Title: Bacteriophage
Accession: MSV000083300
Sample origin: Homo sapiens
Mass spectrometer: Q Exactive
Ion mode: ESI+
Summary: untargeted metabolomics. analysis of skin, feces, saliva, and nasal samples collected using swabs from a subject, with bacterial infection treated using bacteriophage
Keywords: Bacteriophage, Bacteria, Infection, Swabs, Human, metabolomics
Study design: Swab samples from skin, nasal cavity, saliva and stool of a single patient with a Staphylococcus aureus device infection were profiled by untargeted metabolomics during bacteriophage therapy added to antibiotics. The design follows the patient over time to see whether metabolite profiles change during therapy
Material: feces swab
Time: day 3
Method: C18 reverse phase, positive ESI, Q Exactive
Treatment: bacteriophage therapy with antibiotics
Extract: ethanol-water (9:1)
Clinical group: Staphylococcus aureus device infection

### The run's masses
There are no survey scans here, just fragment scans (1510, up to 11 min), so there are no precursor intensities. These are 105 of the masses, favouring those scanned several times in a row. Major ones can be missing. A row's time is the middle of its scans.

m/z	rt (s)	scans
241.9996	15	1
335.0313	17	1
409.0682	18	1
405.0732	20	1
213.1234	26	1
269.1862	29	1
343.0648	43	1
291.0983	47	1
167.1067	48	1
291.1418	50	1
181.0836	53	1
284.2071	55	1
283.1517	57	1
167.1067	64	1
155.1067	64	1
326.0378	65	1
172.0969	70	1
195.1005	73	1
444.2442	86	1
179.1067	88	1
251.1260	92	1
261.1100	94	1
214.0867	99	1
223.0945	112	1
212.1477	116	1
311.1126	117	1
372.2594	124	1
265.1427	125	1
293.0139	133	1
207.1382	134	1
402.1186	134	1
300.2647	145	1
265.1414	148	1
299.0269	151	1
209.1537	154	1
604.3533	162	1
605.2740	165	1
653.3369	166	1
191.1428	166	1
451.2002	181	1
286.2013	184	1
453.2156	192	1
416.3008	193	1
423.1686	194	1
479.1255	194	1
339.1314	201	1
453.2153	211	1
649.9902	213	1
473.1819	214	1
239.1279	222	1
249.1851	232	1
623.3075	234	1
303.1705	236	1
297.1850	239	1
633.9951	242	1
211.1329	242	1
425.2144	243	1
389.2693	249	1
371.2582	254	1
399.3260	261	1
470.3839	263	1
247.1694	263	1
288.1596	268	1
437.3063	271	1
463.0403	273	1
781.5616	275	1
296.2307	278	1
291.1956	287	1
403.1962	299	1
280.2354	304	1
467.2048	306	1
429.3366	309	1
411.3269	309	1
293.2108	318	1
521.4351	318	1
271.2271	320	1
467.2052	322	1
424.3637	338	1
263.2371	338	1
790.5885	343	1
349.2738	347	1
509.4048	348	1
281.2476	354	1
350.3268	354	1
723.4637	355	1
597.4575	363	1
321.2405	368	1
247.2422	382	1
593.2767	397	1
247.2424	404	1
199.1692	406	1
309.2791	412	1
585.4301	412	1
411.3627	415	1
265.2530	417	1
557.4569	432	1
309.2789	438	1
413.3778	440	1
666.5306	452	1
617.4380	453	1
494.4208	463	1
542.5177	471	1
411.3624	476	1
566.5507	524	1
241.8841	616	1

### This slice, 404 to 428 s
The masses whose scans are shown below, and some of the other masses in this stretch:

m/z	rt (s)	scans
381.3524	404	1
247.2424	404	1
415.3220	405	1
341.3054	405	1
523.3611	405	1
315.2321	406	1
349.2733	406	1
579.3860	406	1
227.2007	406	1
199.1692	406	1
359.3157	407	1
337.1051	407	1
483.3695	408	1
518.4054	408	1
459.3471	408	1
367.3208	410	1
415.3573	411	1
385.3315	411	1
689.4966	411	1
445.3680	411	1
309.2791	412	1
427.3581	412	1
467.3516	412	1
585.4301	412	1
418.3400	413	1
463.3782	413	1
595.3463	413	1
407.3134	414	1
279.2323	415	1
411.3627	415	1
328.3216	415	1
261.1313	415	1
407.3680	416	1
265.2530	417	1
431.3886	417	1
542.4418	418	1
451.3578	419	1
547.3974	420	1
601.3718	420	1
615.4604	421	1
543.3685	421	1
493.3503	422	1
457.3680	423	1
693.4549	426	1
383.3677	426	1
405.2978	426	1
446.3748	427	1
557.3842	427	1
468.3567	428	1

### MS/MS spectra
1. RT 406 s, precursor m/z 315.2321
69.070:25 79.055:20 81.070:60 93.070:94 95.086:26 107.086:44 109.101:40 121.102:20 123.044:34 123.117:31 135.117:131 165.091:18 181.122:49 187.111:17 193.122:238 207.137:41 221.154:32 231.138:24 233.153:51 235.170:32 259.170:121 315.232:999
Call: C21H31O2+; most likely C21H30O2 as [M+H]+. No structure assigned. Estimated probability 0.93.
Peak assignments: m/z 315.232 C21H31O2+ (precursor); m/z 259.170 C17H23O2+ (loss of C4H8); m/z 235.170 C15H23O2+ (loss of C6H8); m/z 233.153 C15H21O2+ (loss of C6H10); m/z 231.138 C15H19O2+ (loss of C6H12); m/z 221.154 C14H21O2+ (loss of C7H10); m/z 207.137 C13H19O2+ (loss of C8H12); m/z 193.122 C12H17O2+ (loss of C9H14); m/z 187.111 C13H15O+ (loss of C8H16O); m/z 181.122 C11H17O2+ (loss of C10H14); m/z 165.091 C10H13O2+ (loss of C11H18); m/z 135.117 C10H15+ (loss of C11H16O2); m/z 123.117 C9H15+ (loss of C12H16O2); m/z 123.044 C7H7O2+ (loss of C14H24); m/z 121.102 C9H13+ (loss of C12H18O2); m/z 109.101 C8H13+; m/z 107.086 C8H11+; m/z 95.086 C7H11+; m/z 93.070 C7H9+; m/z 81.070 C6H9+; m/z 79.055 C6H7+; m/z 69.070 C5H9+
Possible structures for C21H30O2 [M+H]+ (probability): delta9-Tetrahydrocannabinol, CCCCCc1cc(O)c2c(c1)OC(C)(C)C1CCC(C)=CC21, p=20%; Cannabidiol, C=C(C)C1CCC(C)=CC1c1c(O)cc(CCCCC)cc1O, p=19%; Isotetrahydrocannabinol, C=C(C)C1CCC2(C)CC1c1c(O)cc(CCCCC)cc1O2, p=4%; C=C(C)C1CCC=C(C)C1c1c(O)cc(CCCCC)cc1O, p=4%; CC=CC1CCC(C)=CC1c1c(O)cc(CCCCC)cc1O, p=4%; something else, p=49%

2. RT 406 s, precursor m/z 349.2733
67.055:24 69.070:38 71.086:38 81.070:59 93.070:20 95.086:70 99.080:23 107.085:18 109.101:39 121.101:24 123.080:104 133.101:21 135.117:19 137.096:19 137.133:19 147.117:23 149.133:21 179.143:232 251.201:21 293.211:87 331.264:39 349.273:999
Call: Ion C22H37O3+; neutral C22H36O3, RDBE 5; structure open.
Peak assignments: m/z 349.273 C22H37O3+ (precursor); m/z 331.264 C22H35O2+ (loss of H2O); m/z 293.211 C18H29O3+ (loss of C4H8); m/z 251.201 C16H27O2+ (loss of C6H10O); m/z 179.143 C12H19O+ (loss of C10H18O2); m/z 149.133 C11H17+; m/z 147.117 C11H15+; m/z 137.133 C10H17+; m/z 137.096 C9H13O+; m/z 135.117 C10H15+; m/z 133.101 C10H13+; m/z 123.080 C8H11O+; m/z 121.101 C9H13+; m/z 109.101 C8H13+; m/z 107.085 C8H11+; m/z 99.080 C6H11O+; m/z 95.086 C7H11+; m/z 93.070 C7H9+; m/z 81.070 C6H9+; m/z 71.086 C5H11+; m/z 69.070 C5H9+; m/z 67.055 C5H7+

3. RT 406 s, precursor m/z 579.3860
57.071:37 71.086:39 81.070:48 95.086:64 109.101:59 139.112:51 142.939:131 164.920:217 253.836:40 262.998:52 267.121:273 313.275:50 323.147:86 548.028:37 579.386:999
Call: Tentative composition C31H56NaO8+.
Peak assignments: m/z 579.386 C31H56NaO8+ (precursor); m/z 323.147 C15H24NaO6+; m/z 267.121 C12H20NaO5+; m/z 139.112 C9H15O+; m/z 109.101 C8H13+; m/z 95.086 C7H11+; m/z 81.070 C6H9+; m/z 71.086 C5H11+; m/z 57.071 C4H9+

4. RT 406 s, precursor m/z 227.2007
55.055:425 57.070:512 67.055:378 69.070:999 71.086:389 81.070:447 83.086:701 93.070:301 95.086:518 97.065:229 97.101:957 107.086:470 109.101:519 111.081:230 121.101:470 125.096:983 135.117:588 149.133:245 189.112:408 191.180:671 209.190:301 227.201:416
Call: Ion formula C14H27O2+; adduct and structure open. Estimated probability 1.00.
Peak assignments: m/z 227.201 C14H27O2+ (precursor); m/z 209.190 C14H25O+ (loss of H2O); m/z 191.180 C14H23+ (loss of 2 H2O); m/z 149.133 C11H17+; m/z 125.096 C8H13O+ (loss of C6H14O); m/z 121.101 C9H13+; m/z 111.081 C7H11O+ (loss of C7H16O); m/z 109.101 C8H13+ (loss of C6H14O2); m/z 107.086 C8H11+; m/z 97.101 C7H13+ (loss of C7H14O2); m/z 97.065 C6H9O+ (loss of C8H18O); m/z 95.086 C7H11+ (loss of C7H16O2); m/z 93.070 C7H9+; m/z 83.086 C6H11+ (loss of C8H16O2); m/z 81.070 C6H9+ (loss of C8H18O2); m/z 71.086 C5H11+ (loss of C9H16O2); m/z 69.070 C5H9+ (loss of C9H18O2); m/z 67.055 C5H7+ (loss of C9H20O2); m/z 57.070 C4H9+ (loss of C10H18O2); m/z 55.055 C4H7+ (loss of C10H20O2)

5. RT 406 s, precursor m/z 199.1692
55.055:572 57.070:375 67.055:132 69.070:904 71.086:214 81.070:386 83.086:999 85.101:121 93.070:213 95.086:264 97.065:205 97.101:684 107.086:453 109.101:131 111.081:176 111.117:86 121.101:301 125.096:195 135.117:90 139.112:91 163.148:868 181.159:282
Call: Ion formula C12H23O2+; adduct and structure open. Estimated probability 1.00.
Peak assignments: m/z 181.159 C12H21O+ (loss of H2O); m/z 163.148 C12H19+ (loss of 2 H2O); m/z 139.112 C9H15O+ (loss of C3H8O); m/z 135.117 C10H15+; m/z 125.096 C8H13O+ (loss of C4H10O); m/z 121.101 C9H13+; m/z 111.117 C8H15+ (loss of C4H8O2); m/z 111.081 C7H11O+ (loss of C5H12O); m/z 109.101 C8H13+ (loss of C4H10O2); m/z 107.086 C8H11+; m/z 97.101 C7H13+ (loss of C5H10O2); m/z 97.065 C6H9O+ (loss of C6H14O); m/z 95.086 C7H11+ (loss of C5H12O2); m/z 93.070 C7H9+; m/z 85.101 C6H13+ (loss of C6H10O2); m/z 83.086 C6H11+ (loss of C6H12O2); m/z 81.070 C6H9+ (loss of C6H14O2); m/z 71.086 C5H11+ (loss of C7H12O2); m/z 69.070 C5H9+ (loss of C7H14O2); m/z 67.055 C5H7+ (loss of C7H16O2); m/z 57.070 C4H9+ (loss of C8H14O2); m/z 55.055 C4H7+ (loss of C8H16O2)

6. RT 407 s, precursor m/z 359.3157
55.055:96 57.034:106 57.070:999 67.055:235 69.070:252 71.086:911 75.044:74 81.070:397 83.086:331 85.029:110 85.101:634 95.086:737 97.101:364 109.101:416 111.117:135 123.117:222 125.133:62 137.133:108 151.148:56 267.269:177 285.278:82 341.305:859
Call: [M+H]+ of MG 18:0, C21H42O4; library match, given at the level the spectrum supports. Compound class: monoacylglycerol.
Peak assignments: m/z 341.305 C21H41O3+ (loss of H2O); m/z 267.269 C18H35O+ (loss of C3H8O3); m/z 151.148 C11H19+; m/z 137.133 C10H17+; m/z 125.133 C9H17+; m/z 123.117 C9H15+; m/z 111.117 C8H15+; m/z 109.101 C8H13+; m/z 97.101 C7H13+; m/z 95.086 C7H11+; m/z 85.101 C6H13+; m/z 83.086 C6H11+; m/z 81.070 C6H9+; m/z 75.044 C3H7O2+; m/z 71.086 C5H11+; m/z 69.070 C5H9+; m/z 67.055 C5H7+; m/z 57.070 C4H9+; m/z 57.034 C3H5O+; m/z 55.055 C4H7+

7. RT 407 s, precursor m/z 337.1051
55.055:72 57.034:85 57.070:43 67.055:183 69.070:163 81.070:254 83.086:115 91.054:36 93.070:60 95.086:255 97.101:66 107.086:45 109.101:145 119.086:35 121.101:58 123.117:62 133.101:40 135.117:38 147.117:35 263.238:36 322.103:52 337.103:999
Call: Low-mass fragments fit 147.117 C11H15+, 135.117 C10H15+, 133.101 C10H13+, 123.117 C9H15+, 121.101 C9H13+, 119.086 C9H11+, 109.101 C8H13+, 107.086 C8H11+, 97.101 C7H13+, 95.086 C7H11+, 93.070 C7H9+, 91.054 C7H7+, 83.086 C6H11+, 81.070 C6H9+, 69.070 C5H9+, 67.055 C5H7+, 57.070 C4H9+. Ranked ion formulas (unconfirmed): C13H22O8P+, score 0.43.

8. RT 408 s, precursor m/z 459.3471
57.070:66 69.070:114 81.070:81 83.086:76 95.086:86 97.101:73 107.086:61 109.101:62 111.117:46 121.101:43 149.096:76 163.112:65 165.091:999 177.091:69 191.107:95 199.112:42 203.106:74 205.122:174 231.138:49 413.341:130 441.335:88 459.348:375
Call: Ion formula C29H47O4+; adduct and structure open. Estimated probability 1.00. Likely class: Prenol lipids.
Peak assignments: m/z 459.348 C29H47O4+ (precursor); m/z 413.341 C28H45O2+ (loss of CH2O2); m/z 231.138 C15H19O2+; m/z 205.122 C13H17O2+; m/z 203.106 C13H15O2+; m/z 199.112 C14H15O+; m/z 191.107 C12H15O2+; m/z 177.091 C11H13O2+; m/z 165.091 C10H13O2+; m/z 163.112 C11H15O+; m/z 149.096 C10H13O+; m/z 121.101 C9H13+; m/z 111.117 C8H15+; m/z 109.101 C8H13+; m/z 107.086 C8H11+; m/z 97.101 C7H13+; m/z 95.086 C7H11+; m/z 83.086 C6H11+; m/z 81.070 C6H9+; m/z 69.070 C5H9+; m/z 57.070 C4H9+

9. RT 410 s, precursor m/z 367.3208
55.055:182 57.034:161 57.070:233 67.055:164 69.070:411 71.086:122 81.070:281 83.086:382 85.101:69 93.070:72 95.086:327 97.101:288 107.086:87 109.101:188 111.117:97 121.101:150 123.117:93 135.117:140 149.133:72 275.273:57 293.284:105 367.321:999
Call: Ion formula C23H43O3+; adduct and structure open. Estimated probability 1.00. Likely class: Glycerolipids.
Peak assignments: m/z 367.321 C23H43O3+ (precursor); m/z 293.284 C20H37O+ (loss of C3H6O2); m/z 275.273 C20H35+ (loss of C3H8O3); m/z 149.133 C11H17+; m/z 135.117 C10H15+; m/z 123.117 C9H15+; m/z 121.101 C9H13+; m/z 111.117 C8H15+; m/z 109.101 C8H13+; m/z 107.086 C8H11+; m/z 97.101 C7H13+; m/z 95.086 C7H11+; m/z 93.070 C7H9+; m/z 85.101 C6H13+; m/z 83.086 C6H11+; m/z 81.070 C6H9+; m/z 71.086 C5H11+; m/z 69.070 C5H9+; m/z 67.055 C5H7+; m/z 57.070 C4H9+; m/z 57.034 C3H5O+; m/z 55.055 C4H7+

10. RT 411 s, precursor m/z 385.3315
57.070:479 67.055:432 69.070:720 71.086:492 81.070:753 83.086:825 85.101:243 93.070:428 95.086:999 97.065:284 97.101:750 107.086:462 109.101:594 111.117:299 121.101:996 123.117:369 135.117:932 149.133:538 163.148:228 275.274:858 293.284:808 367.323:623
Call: Likely the lipid MG 20:1 (C23H44O4, [M+H]+). Estimated probability 0.71.
Peak assignments: m/z 293.284 C20H37O+ (loss of C3H8O3); m/z 275.274 C20H35+; m/z 163.148 C12H19+; m/z 149.133 C11H17+; m/z 135.117 C10H15+; m/z 123.117 C9H15+; m/z 121.101 C9H13+; m/z 111.117 C8H15+; m/z 109.101 C8H13+; m/z 107.086 C8H11+; m/z 97.101 C7H13+; m/z 97.065 C6H9O+; m/z 95.086 C7H11+; m/z 93.070 C7H9+; m/z 85.101 C6H13+; m/z 83.086 C6H11+; m/z 81.070 C6H9+; m/z 71.086 C5H11+; m/z 69.070 C5H9+; m/z 67.055 C5H7+; m/z 57.070 C4H9+

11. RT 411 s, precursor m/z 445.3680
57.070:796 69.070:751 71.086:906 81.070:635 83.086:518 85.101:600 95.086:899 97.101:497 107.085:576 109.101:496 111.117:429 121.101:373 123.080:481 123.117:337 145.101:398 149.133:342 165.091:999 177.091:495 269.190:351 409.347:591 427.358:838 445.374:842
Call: Level 3: related to the [M+H-H2O]+ ion of cholestan-6-oxo-3,5-diol (LMST01010126), CC(C)CCCC(C)C1CCC2C3CC(=O)C4(O)CC(O)CCC4(C)C3CCC12C, with +C2H4O (+44.0262 Da). That gives C29H49O3+. Treat the relationship as a lead only.
Peak assignments: m/z 427.358 C29H47O2+ (loss of H2O); m/z 409.347 C29H45O+ (loss of 2 H2O); m/z 165.091 C10H13O2+; m/z 149.133 C11H17+; m/z 145.101 C11H13+; m/z 123.117 C9H15+; m/z 121.101 C9H13+; m/z 111.117 C8H15+; m/z 109.101 C8H13+; m/z 107.085 C8H11+; m/z 97.101 C7H13+; m/z 95.086 C7H11+; m/z 83.086 C6H11+; m/z 81.070 C6H9+; m/z 71.086 C5H11+; m/z 69.070 C5H9+; m/z 57.070 C4H9+

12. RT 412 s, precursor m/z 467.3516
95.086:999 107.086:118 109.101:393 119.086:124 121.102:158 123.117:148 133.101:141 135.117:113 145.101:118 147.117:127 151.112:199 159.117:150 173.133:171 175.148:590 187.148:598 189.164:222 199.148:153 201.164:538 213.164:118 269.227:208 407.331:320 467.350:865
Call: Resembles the [M+H-H2O]+ spectrum of methyl betulonate (C=C(C)C1CCC2(C(=O)OC)CCC3(C)C(CCC4C5(C)CCC(=O)C(C)(C)C5CCC43C)C12, m/z 451.3571); the precursor differs by +O. That gives C31H47O3+. Reads as an extra oxygen (hydroxylated or oxidized form). The scaffold is a hypothesis.
Peak assignments: m/z 467.350 C31H47O3+ (precursor); m/z 407.331 C29H43O+ (loss of C2H4O2); m/z 213.164 C16H21+; m/z 201.164 C15H21+; m/z 199.148 C15H19+; m/z 189.164 C14H21+; m/z 187.148 C14H19+; m/z 175.148 C13H19+; m/z 173.133 C13H17+; m/z 159.117 C12H15+; m/z 151.112 C10H15O+; m/z 147.117 C11H15+; m/z 145.101 C11H13+; m/z 135.117 C10H15+; m/z 133.101 C10H13+; m/z 123.117 C9H15+; m/z 121.102 C9H13+; m/z 119.086 C9H11+; m/z 109.101 C8H13+; m/z 107.086 C8H11+; m/z 95.086 C7H11+

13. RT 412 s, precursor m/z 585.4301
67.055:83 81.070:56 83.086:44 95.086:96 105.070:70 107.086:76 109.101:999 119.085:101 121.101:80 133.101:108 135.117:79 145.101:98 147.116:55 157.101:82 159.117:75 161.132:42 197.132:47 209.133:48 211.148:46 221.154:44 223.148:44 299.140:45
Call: [M+H]+ of C40H56O3; a weak lead is Antheraxanthin, CC(C=CC=C(C)C=CC1=C(C)CC(O)CC1(C)C)=CC=CC=C(C)C=CC=C(C)C=CC12OC1(C)CC(O)CC2(C)C or something close to it. Estimated probability 0.63. Likely class: Prenol lipids.
Peak assignments: m/z 223.148 C17H19+; m/z 221.154 C14H21O2+; m/z 211.148 C16H19+; m/z 209.133 C16H17+; m/z 197.132 C15H17+; m/z 161.132 C12H17+; m/z 159.117 C12H15+; m/z 157.101 C12H13+; m/z 147.116 C11H15+; m/z 145.101 C11H13+; m/z 135.117 C10H15+; m/z 133.101 C10H13+; m/z 121.101 C9H13+; m/z 119.085 C9H11+; m/z 109.101 C8H13+; m/z 107.086 C8H11+; m/z 105.070 C8H9+; m/z 95.086 C7H11+; m/z 83.086 C6H11+; m/z 81.070 C6H9+; m/z 67.055 C5H7+

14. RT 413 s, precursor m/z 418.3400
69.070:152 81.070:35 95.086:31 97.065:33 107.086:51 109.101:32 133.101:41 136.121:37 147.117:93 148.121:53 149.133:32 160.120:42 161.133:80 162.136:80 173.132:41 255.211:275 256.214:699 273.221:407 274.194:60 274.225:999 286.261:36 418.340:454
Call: Ion formula C27H45O3+; adduct and structure open. The selected precursor is its M+1 isotope peak.

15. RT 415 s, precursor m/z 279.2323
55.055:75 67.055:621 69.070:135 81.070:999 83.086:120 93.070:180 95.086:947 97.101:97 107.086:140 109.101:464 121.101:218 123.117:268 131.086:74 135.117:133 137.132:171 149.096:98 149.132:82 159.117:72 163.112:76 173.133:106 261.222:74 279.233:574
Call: Ion formula C18H31O2+; adduct and structure open. Estimated probability 1.00. Likely class: Fatty Acyls.
Peak assignments: m/z 279.233 C18H31O2+ (precursor); m/z 261.222 C18H29O+ (loss of H2O); m/z 163.112 C11H15O+ (loss of C7H16O); m/z 149.132 C11H17+ (loss of C7H14O2); m/z 149.096 C10H13O+ (loss of C8H18O); m/z 137.132 C10H17+ (loss of C8H14O2); m/z 135.117 C10H15+ (loss of C8H16O2); m/z 131.086 C10H11+; m/z 123.117 C9H15+ (loss of C9H16O2); m/z 121.101 C9H13+ (loss of C9H18O2); m/z 109.101 C8H13+ (loss of C10H18O2); m/z 107.086 C8H11+ (loss of C10H20O2); m/z 97.101 C7H13+ (loss of C11H18O2); m/z 95.086 C7H11+ (loss of C11H20O2); m/z 93.070 C7H9+ (loss of C11H22O2); m/z 83.086 C6H11+ (loss of C12H20O2); m/z 81.070 C6H9+ (loss of C12H22O2); m/z 69.070 C5H9+; m/z 67.055 C5H7+; m/z 55.055 C4H7+

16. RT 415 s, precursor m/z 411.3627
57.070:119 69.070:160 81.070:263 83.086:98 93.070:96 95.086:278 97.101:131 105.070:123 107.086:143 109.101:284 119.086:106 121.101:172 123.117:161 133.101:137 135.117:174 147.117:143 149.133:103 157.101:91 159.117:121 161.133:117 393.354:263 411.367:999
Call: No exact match. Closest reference: 25-Hydroxycholesterol, CC(CCCC(C)(C)O)C1CCC2C3CC=C4CC(O)CCC4(C)C3CCC12C ([M+H-H2O]+ 385.3465), shifted by +26.0157 (+C2H2). That gives C29H47O+. Likely change: C2H2 more (two carbons and a double bond). Treat the relationship as a lead only.
Peak assignments: m/z 411.367 C29H47O+ (precursor); m/z 161.133 C12H17+; m/z 159.117 C12H15+; m/z 157.101 C12H13+; m/z 149.133 C11H17+; m/z 147.117 C11H15+; m/z 135.117 C10H15+; m/z 133.101 C10H13+; m/z 123.117 C9H15+; m/z 121.101 C9H13+; m/z 119.086 C9H11+; m/z 109.101 C8H13+; m/z 107.086 C8H11+; m/z 105.070 C8H9+; m/z 97.101 C7H13+; m/z 95.086 C7H11+; m/z 93.070 C7H9+; m/z 83.086 C6H11+; m/z 81.070 C6H9+; m/z 69.070 C5H9+; m/z 57.070 C4H9+

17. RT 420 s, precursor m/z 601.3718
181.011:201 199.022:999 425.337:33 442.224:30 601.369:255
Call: C33H54NaO8+; most likely C33H54O8 as [M+Na]+. No structure assigned. Estimated probability 0.82.
Peak assignments: m/z 601.369 C33H54NaO8+ (precursor); m/z 199.022 C6H8NaO6+; m/z 181.011 C6H6NaO5+
Possible structures for C33H54O8 [M+Na]+ (probability): CC(C)CC(=O)CC(C)C1CCC2C3CCC4CC(OC5OC(C(=O)O)C(O)C(O)C5O)CCC4(C)C3CCC12C, p=12%; something else, p=88%

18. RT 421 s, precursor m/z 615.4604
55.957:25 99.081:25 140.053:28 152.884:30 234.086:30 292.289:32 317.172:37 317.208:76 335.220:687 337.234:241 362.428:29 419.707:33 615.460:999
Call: C36H64NaO6+; most likely C36H64O6 as [M+Na]+. No structure assigned. Estimated probability 0.76.
Peak assignments: m/z 615.460 C36H64NaO6+ (precursor); m/z 337.234 C18H34NaO4+; m/z 335.220 C18H32NaO4+; m/z 317.208 C18H30NaO3+; m/z 317.172 C17H26NaO4+

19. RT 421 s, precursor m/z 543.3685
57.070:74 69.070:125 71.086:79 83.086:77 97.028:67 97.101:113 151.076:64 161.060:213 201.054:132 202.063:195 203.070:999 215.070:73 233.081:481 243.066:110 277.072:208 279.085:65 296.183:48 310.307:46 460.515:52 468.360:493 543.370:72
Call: Ranked ion formulas (unconfirmed): C33H51O6+, score 0.88. Assuming C33H51O6+: fragment formulas: 277.072 C14H13O6+, 243.066 C14H11O4+, 233.081 C13H13O4+, 215.070 C13H11O3+, 203.070 C12H11O3+, 201.054 C12H9O3+, 161.060 C10H9O2+, 151.076 C9H11O2+, 97.101 C7H13+, 97.028 C5H5O2+, 83.086 C6H11+, 71.086 C5H11+, 69.070 C5H9+, 57.070 C4H9+.

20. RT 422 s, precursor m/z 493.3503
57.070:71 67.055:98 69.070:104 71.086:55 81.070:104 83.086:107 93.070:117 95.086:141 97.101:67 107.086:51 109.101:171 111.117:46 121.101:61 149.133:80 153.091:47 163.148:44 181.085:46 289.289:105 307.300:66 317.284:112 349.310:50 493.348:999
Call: Tentative composition C27H50NaO6+. This scan alone may not settle the call. Estimated probability 0.69.
Peak assignments: m/z 493.348 C27H50NaO6+ (precursor); m/z 349.310 C23H41O2+ (loss of C4H9NaO4); m/z 317.284 C22H37O+; m/z 307.300 C21H39O+ (loss of C6H11NaO5); m/z 289.289 C21H37+; m/z 181.085 C8H14NaO3+; m/z 163.148 C12H19+; m/z 153.091 C9H13O2+; m/z 149.133 C11H17+; m/z 121.101 C9H13+; m/z 111.117 C8H15+; m/z 109.101 C8H13+; m/z 107.086 C8H11+; m/z 97.101 C7H13+; m/z 95.086 C7H11+; m/z 93.070 C7H9+; m/z 83.086 C6H11+; m/z 81.070 C6H9+; m/z 71.086 C5H11+; m/z 69.070 C5H9+; m/z 67.055 C5H7+; m/z 57.070 C4H9+

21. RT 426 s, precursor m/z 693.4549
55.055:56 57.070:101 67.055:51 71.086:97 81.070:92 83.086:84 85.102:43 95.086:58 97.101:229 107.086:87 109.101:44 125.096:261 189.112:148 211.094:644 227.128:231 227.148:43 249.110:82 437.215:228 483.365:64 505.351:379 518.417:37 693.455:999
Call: Tentative composition C37H66NaO10+.
Peak assignments: m/z 693.455 C37H66NaO10+ (precursor); m/z 483.365 C26H52NaO6+; m/z 437.215 C21H34NaO8+; m/z 249.110 C12H18NaO4+; m/z 227.128 C12H19O4+; m/z 211.094 C9H16NaO4+; m/z 189.112 C9H17O4+; m/z 125.096 C8H13O+; m/z 109.101 C8H13+; m/z 107.086 C8H11+; m/z 97.101 C7H13+; m/z 95.086 C7H11+; m/z 85.102 C6H13+; m/z 83.086 C6H11+; m/z 81.070 C6H9+; m/z 71.086 C5H11+; m/z 67.055 C5H7+; m/z 57.070 C4H9+; m/z 55.055 C4H7+

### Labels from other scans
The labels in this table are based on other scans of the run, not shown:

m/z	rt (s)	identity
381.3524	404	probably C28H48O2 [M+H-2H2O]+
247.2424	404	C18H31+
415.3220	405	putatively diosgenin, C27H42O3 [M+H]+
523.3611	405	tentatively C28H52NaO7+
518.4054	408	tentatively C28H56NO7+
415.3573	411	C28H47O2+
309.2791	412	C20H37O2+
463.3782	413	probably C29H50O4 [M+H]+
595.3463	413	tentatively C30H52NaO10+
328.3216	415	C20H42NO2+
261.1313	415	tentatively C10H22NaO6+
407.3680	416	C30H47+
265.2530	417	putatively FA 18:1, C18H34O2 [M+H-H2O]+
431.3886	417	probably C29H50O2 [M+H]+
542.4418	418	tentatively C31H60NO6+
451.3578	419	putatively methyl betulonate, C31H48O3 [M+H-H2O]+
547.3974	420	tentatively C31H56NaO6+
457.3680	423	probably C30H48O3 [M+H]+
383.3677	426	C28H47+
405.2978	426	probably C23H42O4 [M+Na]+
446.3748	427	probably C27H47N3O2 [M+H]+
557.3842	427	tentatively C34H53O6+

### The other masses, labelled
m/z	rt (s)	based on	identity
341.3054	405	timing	probably [M+H-H2O]+ of the molecule that gives 359.3157 (putatively MG 18:0)
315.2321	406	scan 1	probably C21H30O2 [M+H]+
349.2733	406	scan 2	C22H37O3+
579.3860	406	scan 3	tentatively C31H56NaO8+
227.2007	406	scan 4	C14H27O2+
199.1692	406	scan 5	C12H23O2+
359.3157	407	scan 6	putatively MG 18:0, C21H42O4 [M+H]+
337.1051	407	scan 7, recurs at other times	not assigned (perhaps background, or a peak's tail)
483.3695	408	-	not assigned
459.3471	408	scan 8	C29H47O4+
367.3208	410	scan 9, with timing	probably [M+H-H2O]+ of the molecule that gives 385.3315 (likely MG 20:1)
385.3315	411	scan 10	likely MG 20:1, C23H44O4 [M+H]+
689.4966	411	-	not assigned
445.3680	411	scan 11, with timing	probably [M+H-H2O]+ of the molecule that gives 463.3782 (C29H50O4)
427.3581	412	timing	probably [M+H-2H2O]+ of the molecule that gives 463.3782 (C29H50O4)
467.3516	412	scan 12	C31H47O3+
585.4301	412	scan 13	tentatively Antheraxanthin or an isomer, C40H56O3 [M+H]+
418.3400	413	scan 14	perhaps an isotope peak of C27H45O3+
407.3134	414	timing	probably [M+Na]+ of the molecule that gives 385.3315 (likely MG 20:1)
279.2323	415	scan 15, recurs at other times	C18H31O2+ (perhaps background, or a peak's tail)
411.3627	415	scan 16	C29H47O+
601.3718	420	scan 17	probably C33H54O8 [M+Na]+
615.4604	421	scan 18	probably C36H64O6 [M+Na]+
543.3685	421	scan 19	not assigned
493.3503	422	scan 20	tentatively C27H50NaO6+
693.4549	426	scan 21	tentatively C37H66NaO10+
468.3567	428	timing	probably [M+Na]+ of the molecule that gives 446.3748 (C27H47N3O2)

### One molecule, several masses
- At 407 s, 2 masses probably come from one molecule, putatively MG 18:0 (C21H42O4): 359.3157 [M+H]+ and 341.3054 [M+H-H2O]+.
- At 411 s, 3 masses probably come from one molecule, likely MG 20:1 (C23H44O4): 385.3315 [M+H]+, 407.3134 [M+Na]+ and 367.3208 [M+H-H2O]+.
- At 413 s, 3 masses probably come from one molecule, C29H50O4: 463.3782 [M+H]+, 445.3680 [M+H-H2O]+ and 427.3581 [M+H-2H2O]+.
- At 427 s, 2 masses probably come from one molecule, C27H47N3O2: 446.3748 [M+H]+ and 468.3567 [M+Na]+.